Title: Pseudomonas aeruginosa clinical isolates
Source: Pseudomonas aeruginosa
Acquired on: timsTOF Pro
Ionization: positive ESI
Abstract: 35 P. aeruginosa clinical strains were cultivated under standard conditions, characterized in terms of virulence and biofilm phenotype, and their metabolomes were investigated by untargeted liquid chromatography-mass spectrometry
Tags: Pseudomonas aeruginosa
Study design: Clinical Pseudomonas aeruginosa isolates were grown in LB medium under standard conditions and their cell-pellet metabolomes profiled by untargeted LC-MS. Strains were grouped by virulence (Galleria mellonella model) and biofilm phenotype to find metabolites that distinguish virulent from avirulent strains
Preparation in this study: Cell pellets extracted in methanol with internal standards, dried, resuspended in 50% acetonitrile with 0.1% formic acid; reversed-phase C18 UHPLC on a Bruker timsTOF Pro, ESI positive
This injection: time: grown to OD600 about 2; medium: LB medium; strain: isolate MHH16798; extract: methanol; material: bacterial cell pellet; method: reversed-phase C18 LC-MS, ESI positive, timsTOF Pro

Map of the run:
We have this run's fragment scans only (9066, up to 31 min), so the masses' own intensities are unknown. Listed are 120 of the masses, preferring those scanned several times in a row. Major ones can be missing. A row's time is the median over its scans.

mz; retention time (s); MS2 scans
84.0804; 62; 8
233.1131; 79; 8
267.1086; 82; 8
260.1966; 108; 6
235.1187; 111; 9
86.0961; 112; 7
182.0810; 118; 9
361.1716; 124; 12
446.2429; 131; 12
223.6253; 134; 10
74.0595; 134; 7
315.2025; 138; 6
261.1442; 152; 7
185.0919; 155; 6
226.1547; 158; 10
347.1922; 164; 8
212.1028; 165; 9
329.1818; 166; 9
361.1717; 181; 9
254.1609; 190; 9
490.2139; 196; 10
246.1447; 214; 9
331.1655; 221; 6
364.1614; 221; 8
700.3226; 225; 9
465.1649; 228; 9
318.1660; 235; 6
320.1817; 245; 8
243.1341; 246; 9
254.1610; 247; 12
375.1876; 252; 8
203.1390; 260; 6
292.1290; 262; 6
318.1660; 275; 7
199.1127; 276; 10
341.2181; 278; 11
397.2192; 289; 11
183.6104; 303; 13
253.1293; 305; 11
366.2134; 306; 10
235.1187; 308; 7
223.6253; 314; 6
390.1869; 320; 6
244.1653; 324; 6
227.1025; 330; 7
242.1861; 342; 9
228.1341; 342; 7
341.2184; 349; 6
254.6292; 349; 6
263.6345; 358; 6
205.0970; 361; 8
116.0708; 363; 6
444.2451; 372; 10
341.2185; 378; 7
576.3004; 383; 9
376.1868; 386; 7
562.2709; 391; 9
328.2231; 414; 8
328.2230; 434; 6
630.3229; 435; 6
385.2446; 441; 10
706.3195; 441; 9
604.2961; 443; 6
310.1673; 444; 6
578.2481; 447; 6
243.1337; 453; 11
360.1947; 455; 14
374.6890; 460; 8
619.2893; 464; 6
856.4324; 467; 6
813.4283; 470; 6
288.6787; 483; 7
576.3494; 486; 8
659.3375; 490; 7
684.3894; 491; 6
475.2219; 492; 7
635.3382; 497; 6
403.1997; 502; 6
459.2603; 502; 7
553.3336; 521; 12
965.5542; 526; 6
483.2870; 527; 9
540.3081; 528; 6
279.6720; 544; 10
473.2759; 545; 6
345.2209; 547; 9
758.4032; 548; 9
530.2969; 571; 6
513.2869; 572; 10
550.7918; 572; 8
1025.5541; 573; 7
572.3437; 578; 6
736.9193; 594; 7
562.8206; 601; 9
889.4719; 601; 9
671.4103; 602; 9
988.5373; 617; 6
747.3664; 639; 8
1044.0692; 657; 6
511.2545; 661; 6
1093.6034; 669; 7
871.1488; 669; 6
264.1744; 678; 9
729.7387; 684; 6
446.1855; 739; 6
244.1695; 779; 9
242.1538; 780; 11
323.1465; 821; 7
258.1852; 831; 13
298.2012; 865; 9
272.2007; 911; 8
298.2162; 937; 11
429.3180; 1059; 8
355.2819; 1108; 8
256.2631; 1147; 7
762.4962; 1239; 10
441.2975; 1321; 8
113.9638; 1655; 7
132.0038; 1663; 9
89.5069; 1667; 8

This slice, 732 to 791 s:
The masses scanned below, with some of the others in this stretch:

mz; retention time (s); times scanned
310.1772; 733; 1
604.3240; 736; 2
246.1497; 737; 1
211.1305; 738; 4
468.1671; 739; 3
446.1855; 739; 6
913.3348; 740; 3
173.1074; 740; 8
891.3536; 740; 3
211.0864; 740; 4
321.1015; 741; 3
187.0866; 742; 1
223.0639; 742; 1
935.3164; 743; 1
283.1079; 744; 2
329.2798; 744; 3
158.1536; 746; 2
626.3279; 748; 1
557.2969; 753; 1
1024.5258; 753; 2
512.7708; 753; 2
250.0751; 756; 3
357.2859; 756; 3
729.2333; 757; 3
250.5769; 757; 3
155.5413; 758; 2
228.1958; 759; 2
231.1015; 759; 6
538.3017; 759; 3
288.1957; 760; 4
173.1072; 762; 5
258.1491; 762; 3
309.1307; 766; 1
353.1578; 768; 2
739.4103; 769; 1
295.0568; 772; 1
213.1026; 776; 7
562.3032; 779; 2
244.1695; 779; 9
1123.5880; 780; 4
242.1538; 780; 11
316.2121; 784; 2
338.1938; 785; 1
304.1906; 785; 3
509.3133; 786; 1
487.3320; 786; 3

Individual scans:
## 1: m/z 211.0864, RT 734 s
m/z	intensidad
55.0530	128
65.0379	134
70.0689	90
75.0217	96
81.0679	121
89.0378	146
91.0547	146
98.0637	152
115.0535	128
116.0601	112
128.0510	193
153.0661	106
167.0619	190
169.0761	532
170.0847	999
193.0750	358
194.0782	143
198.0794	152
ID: Likely formula C13H10N2O ([M+H]+, ion C13H11N2O+). Confidence 0.84.
Structure candidates for C13H10N2O [M+H]+, most likely first: 1-Vhb-carboline, C=Cc1nccc2c1[nH]c1c(O)cccc12 (14%); 1-acetyl beta carboline, CC(=O)c1nccc2c1[nH]c1ccccc12 (7%); C=Cc1nccc2c1[nH]c1cccc(O)c12 (in silico) (4%); something else (75%)
Peaks: 65.0379 C5H5+; 89.0378 C7H5+; 91.0547 C7H7+; 115.0535 C9H7+; 169.0761 C11H9N2+; 170.0847 C11H10N2+•; 198.0794 C12H10N2O+•

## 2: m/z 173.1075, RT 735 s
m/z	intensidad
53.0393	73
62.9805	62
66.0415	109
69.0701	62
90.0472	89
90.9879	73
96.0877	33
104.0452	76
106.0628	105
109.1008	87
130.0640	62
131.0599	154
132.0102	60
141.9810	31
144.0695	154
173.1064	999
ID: Ion formula probably C11H13N2+.

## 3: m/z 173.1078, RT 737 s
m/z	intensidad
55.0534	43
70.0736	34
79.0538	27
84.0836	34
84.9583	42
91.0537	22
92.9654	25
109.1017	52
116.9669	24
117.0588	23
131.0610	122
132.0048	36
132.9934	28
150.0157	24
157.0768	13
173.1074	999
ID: Ion formula probably C11H13N2+. This scan alone may not settle the call.

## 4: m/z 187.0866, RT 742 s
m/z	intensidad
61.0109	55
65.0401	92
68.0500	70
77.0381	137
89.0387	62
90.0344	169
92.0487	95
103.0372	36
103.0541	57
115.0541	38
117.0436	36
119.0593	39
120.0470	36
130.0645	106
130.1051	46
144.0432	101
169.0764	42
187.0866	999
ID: Likely formula C11H10N2O ([M+H]+, ion C11H11N2O+). Confidence 0.91.
Structure candidates for C11H10N2O [M+H]+, most likely first: 2-(2-benzofuranyl)-4,5-dihydro-1H-imidazole, c1ccc2oc(C3=NCCN3)cc2c1 (25%); 4-(1H-pyrrol-2-ylmethylideneamino)phenol, Oc1ccc(N=Cc2ccc[nH]2)cc1 (3%); something else (72%)
Peaks: 68.0500 C4H6N+; 77.0381 C6H5+; 89.0387 C7H5+; 90.0344 C6H4N+; 92.0487 C6H6N+; 103.0541 C8H7+; 115.0541 C9H7+; 130.0645 C9H8N+; 169.0764 C11H9N2+; 187.0866 C11H11N2O+ precursor

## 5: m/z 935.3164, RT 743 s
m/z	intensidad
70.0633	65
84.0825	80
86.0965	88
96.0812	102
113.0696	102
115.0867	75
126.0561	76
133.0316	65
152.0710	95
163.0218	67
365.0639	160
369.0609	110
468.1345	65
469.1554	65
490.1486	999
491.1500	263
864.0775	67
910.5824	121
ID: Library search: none. No confident formula. By mass alone: 152.0710 C8H10NO2+, 115.0867 C5H11N2O+, 96.0812 C6H10N+, 86.0965 C5H12N+.

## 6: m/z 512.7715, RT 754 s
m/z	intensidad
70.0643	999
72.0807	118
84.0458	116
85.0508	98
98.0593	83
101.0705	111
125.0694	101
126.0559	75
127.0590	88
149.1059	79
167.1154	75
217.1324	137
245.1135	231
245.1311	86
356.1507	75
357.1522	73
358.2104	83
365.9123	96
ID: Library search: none. No confident formula. By mass alone: 101.0705 C4H9N2O+, 72.0807 C4H10N+.

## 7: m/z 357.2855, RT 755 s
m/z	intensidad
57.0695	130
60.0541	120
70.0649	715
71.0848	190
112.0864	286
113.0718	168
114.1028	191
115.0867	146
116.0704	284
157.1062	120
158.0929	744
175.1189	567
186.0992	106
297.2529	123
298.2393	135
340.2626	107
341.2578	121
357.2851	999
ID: Tentative: Arg-C12:0 (C18H36N4O3, [M+H]+), CCCCCCCCCCCC(=O)NC(CCCNC(=N)N)C(=O)O, or a close isomer. Chain, branch and double-bond positions are not determined.
Peaks: 57.0695 C4H9+; 70.0649 C4H8N+; 71.0848 C5H11+; 112.0864 C5H10N3+; 113.0718 C5H9N2O+; 114.1028 C5H12N3+; 115.0867 C5H11N2O+; 116.0704 C5H10NO2+; 158.0929 C6H12N3O2+; 175.1189 C6H15N4O2+; 297.2529 C17H33N2O2+; 357.2851 C18H37N4O3+ precursor

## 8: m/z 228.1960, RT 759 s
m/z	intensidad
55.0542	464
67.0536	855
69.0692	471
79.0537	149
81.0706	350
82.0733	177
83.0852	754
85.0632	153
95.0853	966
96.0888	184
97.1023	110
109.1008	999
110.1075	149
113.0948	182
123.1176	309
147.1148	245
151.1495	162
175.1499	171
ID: The ion is C13H26NO2+. Confidence 0.98.
Peaks: 55.0542 C4H7+; 67.0536 C5H7+; 69.0692 C5H9+; 79.0537 C6H7+; 81.0706 C6H9+; 83.0852 C6H11+; 95.0853 C7H11+; 109.1008 C8H13+; 123.1176 C9H15+

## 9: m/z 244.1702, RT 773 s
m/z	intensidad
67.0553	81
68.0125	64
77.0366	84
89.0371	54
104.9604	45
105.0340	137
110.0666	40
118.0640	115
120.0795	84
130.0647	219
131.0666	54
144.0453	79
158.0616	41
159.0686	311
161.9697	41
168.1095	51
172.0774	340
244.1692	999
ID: Ion formula probably C16H22NO+. This scan alone may not settle the call.

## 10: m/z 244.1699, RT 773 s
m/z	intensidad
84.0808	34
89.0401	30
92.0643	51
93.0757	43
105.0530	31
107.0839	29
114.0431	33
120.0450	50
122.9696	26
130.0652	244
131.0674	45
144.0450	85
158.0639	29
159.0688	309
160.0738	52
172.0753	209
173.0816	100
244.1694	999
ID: Likely formula C16H21NO ([M+H]+, ion C16H22NO+). Confidence 0.84. Likely class: Quinolines and derivatives. This scan alone may not settle the call.
Structure candidates for C16H21NO [M+H]+, most likely first: HHQ, CCCCCCCc1cc(=O)c2ccccc2[nH]1 (26%); 2-(5-methylhexyl)-1H-quinolin-4-one, CC(C)CCCCc1cc(=O)c2ccccc2[nH]1 (6%); something else (68%)
Peaks: 84.0808 C5H10N+; 120.0450 C7H6NO+; 130.0652 C9H8N+; 144.0450 C9H6NO+; 159.0688 C10H9NO+•; 172.0753 C11H10NO+; 244.1694 C16H22NO+ precursor

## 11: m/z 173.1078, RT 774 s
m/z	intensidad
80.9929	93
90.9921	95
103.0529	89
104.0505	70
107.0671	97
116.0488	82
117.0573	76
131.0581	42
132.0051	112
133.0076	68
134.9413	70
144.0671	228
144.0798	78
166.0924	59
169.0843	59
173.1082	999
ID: Ion formula probably C11H13N2+. This scan alone may not settle the call.

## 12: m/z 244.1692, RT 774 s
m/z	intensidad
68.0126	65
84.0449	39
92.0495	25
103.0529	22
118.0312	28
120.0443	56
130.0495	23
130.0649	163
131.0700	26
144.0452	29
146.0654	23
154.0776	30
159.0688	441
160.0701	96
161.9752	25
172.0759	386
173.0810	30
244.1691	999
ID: Likely formula C16H21NO ([M+H]+, ion C16H22NO+). This scan alone may not settle the call. Confidence 0.84.
Structure candidates for C16H21NO [M+H]+, most likely first: HHQ, CCCCCCCc1cc(=O)c2ccccc2[nH]1 (26%); 2-(5-methylhexyl)-1H-quinolin-4-one, CC(C)CCCCc1cc(=O)c2ccccc2[nH]1 (6%); something else (68%)
Peaks: 68.0126 C3H2NO+; 84.0449 C4H6NO+; 92.0495 C6H6N+; 120.0443 C7H6NO+; 130.0649 C9H8N+; 144.0452 C9H6NO+; 159.0688 C10H9NO+•; 172.0759 C11H10NO+; 244.1691 C16H22NO+ precursor

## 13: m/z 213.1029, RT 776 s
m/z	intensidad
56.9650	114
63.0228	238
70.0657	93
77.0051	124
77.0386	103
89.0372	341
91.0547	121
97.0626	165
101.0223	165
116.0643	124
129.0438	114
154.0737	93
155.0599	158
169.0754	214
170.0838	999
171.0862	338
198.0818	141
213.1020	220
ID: Likely formula C13H12N2O ([M+H]+, ion C13H13N2O+). This scan alone may not settle the call. Confidence 0.82.
Structure candidates for C13H12N2O [M+H]+, most likely first: Harmine, COc1ccc2c(c1)[nH]c1c(C)nccc12 (21%); 6-Methoxyharman, COc1ccc2[nH]c3c(C)nccc3c2c1 (6%); something else (73%)
Peaks: 63.0228 C5H3+; 70.0657 C4H8N+; 77.0386 C6H5+; 91.0547 C7H7+; 129.0438 C8H5N2+; 155.0599 C10H7N2+; 169.0754 C11H9N2+; 170.0838 C11H10N2+•; 213.1020 C13H13N2O+ precursor

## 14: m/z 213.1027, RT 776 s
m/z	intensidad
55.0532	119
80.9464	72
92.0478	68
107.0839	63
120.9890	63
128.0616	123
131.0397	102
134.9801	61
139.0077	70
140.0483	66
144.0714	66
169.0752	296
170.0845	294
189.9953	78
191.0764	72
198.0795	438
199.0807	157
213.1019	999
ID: Likely formula C13H12N2O ([M+H]+, ion C13H13N2O+).

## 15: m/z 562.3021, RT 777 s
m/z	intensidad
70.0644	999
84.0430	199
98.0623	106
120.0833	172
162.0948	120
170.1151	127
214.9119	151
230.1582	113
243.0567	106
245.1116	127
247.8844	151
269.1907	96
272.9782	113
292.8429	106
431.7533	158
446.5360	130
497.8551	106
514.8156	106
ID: Ion formula probably C31H40N5O5+.

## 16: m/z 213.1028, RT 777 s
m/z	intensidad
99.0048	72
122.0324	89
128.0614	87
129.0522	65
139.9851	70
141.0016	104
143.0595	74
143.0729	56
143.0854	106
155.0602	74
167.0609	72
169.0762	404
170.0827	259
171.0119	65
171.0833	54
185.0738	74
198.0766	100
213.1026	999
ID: The ion is C13H13N2O+. This scan alone may not settle the call.

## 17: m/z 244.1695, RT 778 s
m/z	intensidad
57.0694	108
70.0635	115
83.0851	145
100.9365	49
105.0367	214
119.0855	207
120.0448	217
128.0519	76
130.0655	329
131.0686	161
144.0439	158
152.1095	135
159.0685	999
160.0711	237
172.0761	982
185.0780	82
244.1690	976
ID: [M+H]+ of C16H21NO, probably HHQ, CCCCCCCc1cc(=O)c2ccccc2[nH]1. Confidence 0.83. Likely class: Quinolines and derivatives.
Structure candidates for C16H21NO [M+H]+, most likely first: HHQ, CCCCCCCc1cc(=O)c2ccccc2[nH]1 (83%); something else (17%)
Peaks: 57.0694 C4H9+; 83.0851 C6H11+; 119.0855 C9H11+; 120.0448 C7H6NO+; 130.0655 C9H8N+; 144.0439 C9H6NO+; 159.0685 C10H9NO+•; 172.0761 C11H10NO+; 244.1690 C16H22NO+ precursor

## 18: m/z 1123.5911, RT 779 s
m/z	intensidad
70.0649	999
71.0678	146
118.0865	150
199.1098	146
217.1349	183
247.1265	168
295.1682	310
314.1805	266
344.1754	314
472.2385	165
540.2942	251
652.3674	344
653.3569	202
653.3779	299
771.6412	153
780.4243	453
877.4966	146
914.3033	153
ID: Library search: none. No confident formula. By mass alone: 118.0865 C5H12NO2+, 70.0649 C4H8N+. Often a marker: 70.0649 (proline immonium); isomers are possible.

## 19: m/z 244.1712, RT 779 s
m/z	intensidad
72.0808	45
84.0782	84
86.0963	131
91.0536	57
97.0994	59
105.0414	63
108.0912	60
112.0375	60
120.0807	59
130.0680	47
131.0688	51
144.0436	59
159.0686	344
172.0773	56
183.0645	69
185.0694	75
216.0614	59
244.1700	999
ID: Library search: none. No confident formula. By mass alone: 120.0807 C8H10N+, 86.0963 C5H12N+, 72.0808 C4H10N+. Often a marker: 120.0807 (phenylalanine immonium), 86.0963 (leucine or isoleucine immonium); isomers are possible.

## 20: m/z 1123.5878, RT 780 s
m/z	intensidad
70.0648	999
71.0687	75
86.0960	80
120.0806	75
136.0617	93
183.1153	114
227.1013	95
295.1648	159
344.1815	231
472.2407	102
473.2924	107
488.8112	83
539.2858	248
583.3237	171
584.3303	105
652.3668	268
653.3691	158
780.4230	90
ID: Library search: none. No confident formula. By mass alone: 136.0617 C5H6N5+, 120.0806 C8H10N+, 86.0960 C5H12N+, 70.0648 C4H8N+. Often a marker: 70.0648 (proline immonium); isomers are possible.

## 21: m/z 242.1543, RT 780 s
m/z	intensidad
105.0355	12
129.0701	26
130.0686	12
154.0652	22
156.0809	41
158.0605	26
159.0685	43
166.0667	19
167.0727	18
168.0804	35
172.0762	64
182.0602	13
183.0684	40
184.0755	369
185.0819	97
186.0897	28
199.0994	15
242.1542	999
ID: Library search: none. Formula candidates: C16H20NO+ 0.82. Top candidate: [M+H]+ of C16H19NO. If C16H20NO+: fragments: 184.0755 C12H10NO+, 172.0762 C11H10NO+, 168.0804 C12H10N+, 158.0605 C10H8NO+, 156.0809 C11H10N+, 154.0652 C11H8N+, 129.0701 C10H9+.

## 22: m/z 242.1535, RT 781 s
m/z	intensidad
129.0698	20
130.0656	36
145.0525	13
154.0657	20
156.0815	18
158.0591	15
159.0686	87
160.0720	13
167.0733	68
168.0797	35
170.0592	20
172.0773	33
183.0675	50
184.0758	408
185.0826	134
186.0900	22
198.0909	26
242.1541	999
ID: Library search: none. No confident formula. By mass alone: 130.0656 C9H8N+, 129.0698 C10H9+.

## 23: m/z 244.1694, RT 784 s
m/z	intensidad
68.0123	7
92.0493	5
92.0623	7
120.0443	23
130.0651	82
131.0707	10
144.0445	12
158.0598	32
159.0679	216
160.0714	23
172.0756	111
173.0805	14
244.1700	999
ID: C16H21NO, seen as [M+H]+; assigned to HHQ, CCCCCCCc1cc(=O)c2ccccc2[nH]1. Confidence 0.97. Likely class: Quinolines and derivatives.
Structure candidates for C16H21NO [M+H]+, most likely first: HHQ, CCCCCCCc1cc(=O)c2ccccc2[nH]1 (97%); something else (3%)
Peaks: 120.0443 C7H6NO+; 130.0651 C9H8N+; 144.0445 C9H6NO+; 158.0598 C10H8NO+; 159.0679 C10H9NO+•; 172.0756 C11H10NO+; 244.1700 C16H22NO+ precursor

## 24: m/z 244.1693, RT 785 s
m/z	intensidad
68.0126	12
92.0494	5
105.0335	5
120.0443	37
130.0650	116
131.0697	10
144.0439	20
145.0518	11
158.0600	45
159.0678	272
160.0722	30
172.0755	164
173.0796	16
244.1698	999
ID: Putatively HHQ (C16H21NO, [M+H]+): CCCCCCCc1cc(=O)c2ccccc2[nH]1.
Peaks: 68.0126 C3H2NO+; 92.0494 C6H6N+; 105.0335 C7H5O+; 120.0443 C7H6NO+; 130.0650 C9H8N+; 144.0439 C9H6NO+; 158.0600 C10H8NO+; 159.0678 C10H9NO+•; 172.0755 C11H10NO+; 244.1698 C16H22NO+ precursor

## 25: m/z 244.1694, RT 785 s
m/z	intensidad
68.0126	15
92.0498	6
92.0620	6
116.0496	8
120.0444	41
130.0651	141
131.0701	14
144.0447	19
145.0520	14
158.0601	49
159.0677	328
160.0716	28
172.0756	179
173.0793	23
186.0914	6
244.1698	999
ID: HHQ, C16H21NO, [M+H]+, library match (level 2). SMILES CCCCCCCc1cc(=O)c2ccccc2[nH]1. Compound class: Organoheterocyclic compounds > Quinolines and derivatives.
Peaks: 68.0126 C3H2NO+; 92.0498 C6H6N+; 116.0496 C8H6N+; 120.0444 C7H6NO+; 130.0651 C9H8N+; 144.0447 C9H6NO+; 158.0601 C10H8NO+; 159.0677 C10H9NO+•; 172.0756 C11H10NO+; 186.0914 C12H12NO+; 244.1698 C16H22NO+ precursor

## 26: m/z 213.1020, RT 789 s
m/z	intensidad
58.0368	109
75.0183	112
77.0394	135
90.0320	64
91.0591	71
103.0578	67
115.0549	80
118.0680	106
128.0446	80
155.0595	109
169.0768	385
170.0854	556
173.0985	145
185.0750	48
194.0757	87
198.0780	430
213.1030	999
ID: The ion is C13H13N2O+. This scan alone may not settle the call.

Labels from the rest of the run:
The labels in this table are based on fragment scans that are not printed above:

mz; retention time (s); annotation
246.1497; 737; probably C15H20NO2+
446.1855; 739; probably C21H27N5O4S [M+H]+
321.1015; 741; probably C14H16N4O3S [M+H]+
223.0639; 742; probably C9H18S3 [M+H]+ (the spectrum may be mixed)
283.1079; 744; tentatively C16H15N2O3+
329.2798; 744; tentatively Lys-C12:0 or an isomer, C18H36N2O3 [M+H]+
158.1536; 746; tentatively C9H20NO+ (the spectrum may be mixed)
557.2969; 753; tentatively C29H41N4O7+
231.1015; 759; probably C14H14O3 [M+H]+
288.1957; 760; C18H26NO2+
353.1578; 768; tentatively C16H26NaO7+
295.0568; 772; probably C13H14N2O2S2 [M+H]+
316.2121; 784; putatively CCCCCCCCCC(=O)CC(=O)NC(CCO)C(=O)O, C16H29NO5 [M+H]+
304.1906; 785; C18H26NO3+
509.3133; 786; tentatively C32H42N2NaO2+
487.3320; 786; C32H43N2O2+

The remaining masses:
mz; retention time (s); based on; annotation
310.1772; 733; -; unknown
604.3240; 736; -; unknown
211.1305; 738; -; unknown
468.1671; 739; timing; probably [M+Na]+ of the molecule that gives 446.1855 (C21H27N5O4S)
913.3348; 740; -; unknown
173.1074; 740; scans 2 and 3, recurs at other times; tentatively C11H13N2+ (perhaps background, or a peak's tail)
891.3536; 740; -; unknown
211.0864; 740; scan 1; probably C13H10N2O [M+H]+
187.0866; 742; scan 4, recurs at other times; probably C11H10N2O [M+H]+ (perhaps background, or a peak's tail)
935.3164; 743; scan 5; unknown
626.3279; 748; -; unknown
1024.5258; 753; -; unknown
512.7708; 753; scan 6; unknown
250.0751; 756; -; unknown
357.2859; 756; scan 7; tentatively Arg-C12:0 or an isomer, C18H36N4O3 [M+H]+
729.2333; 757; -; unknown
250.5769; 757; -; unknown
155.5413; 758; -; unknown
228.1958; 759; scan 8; C13H26NO2+
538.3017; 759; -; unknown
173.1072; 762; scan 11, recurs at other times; tentatively C11H13N2+ (perhaps background, or a peak's tail)
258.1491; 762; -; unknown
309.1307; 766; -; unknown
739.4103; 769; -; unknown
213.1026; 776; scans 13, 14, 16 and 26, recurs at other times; probably C13H12N2O [M+H]+ (perhaps background, or a peak's tail)
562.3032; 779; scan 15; tentatively C31H40N5O5+
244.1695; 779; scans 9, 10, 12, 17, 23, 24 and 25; likely HHQ, C16H21NO [M+H]+
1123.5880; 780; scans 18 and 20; unknown
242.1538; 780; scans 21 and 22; unknown
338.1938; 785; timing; probably [M+Na]+ of the molecule that gives 316.2121 (putatively CCCCCCCCCC(=O)CC(=O)NC(CCO)C(=O)O)

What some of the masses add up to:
- At 739 s, 2 masses probably come from one molecule, C21H27N5O4S: 446.1855 [M+H]+ and 468.1671 [M+Na]+.
- At 784 s, 2 masses probably come from one molecule, putatively CCCCCCCCCC(=O)CC(=O)NC(CCO)C(=O)O (C16H29NO5): 316.2121 [M+H]+ and 338.1938 [M+Na]+.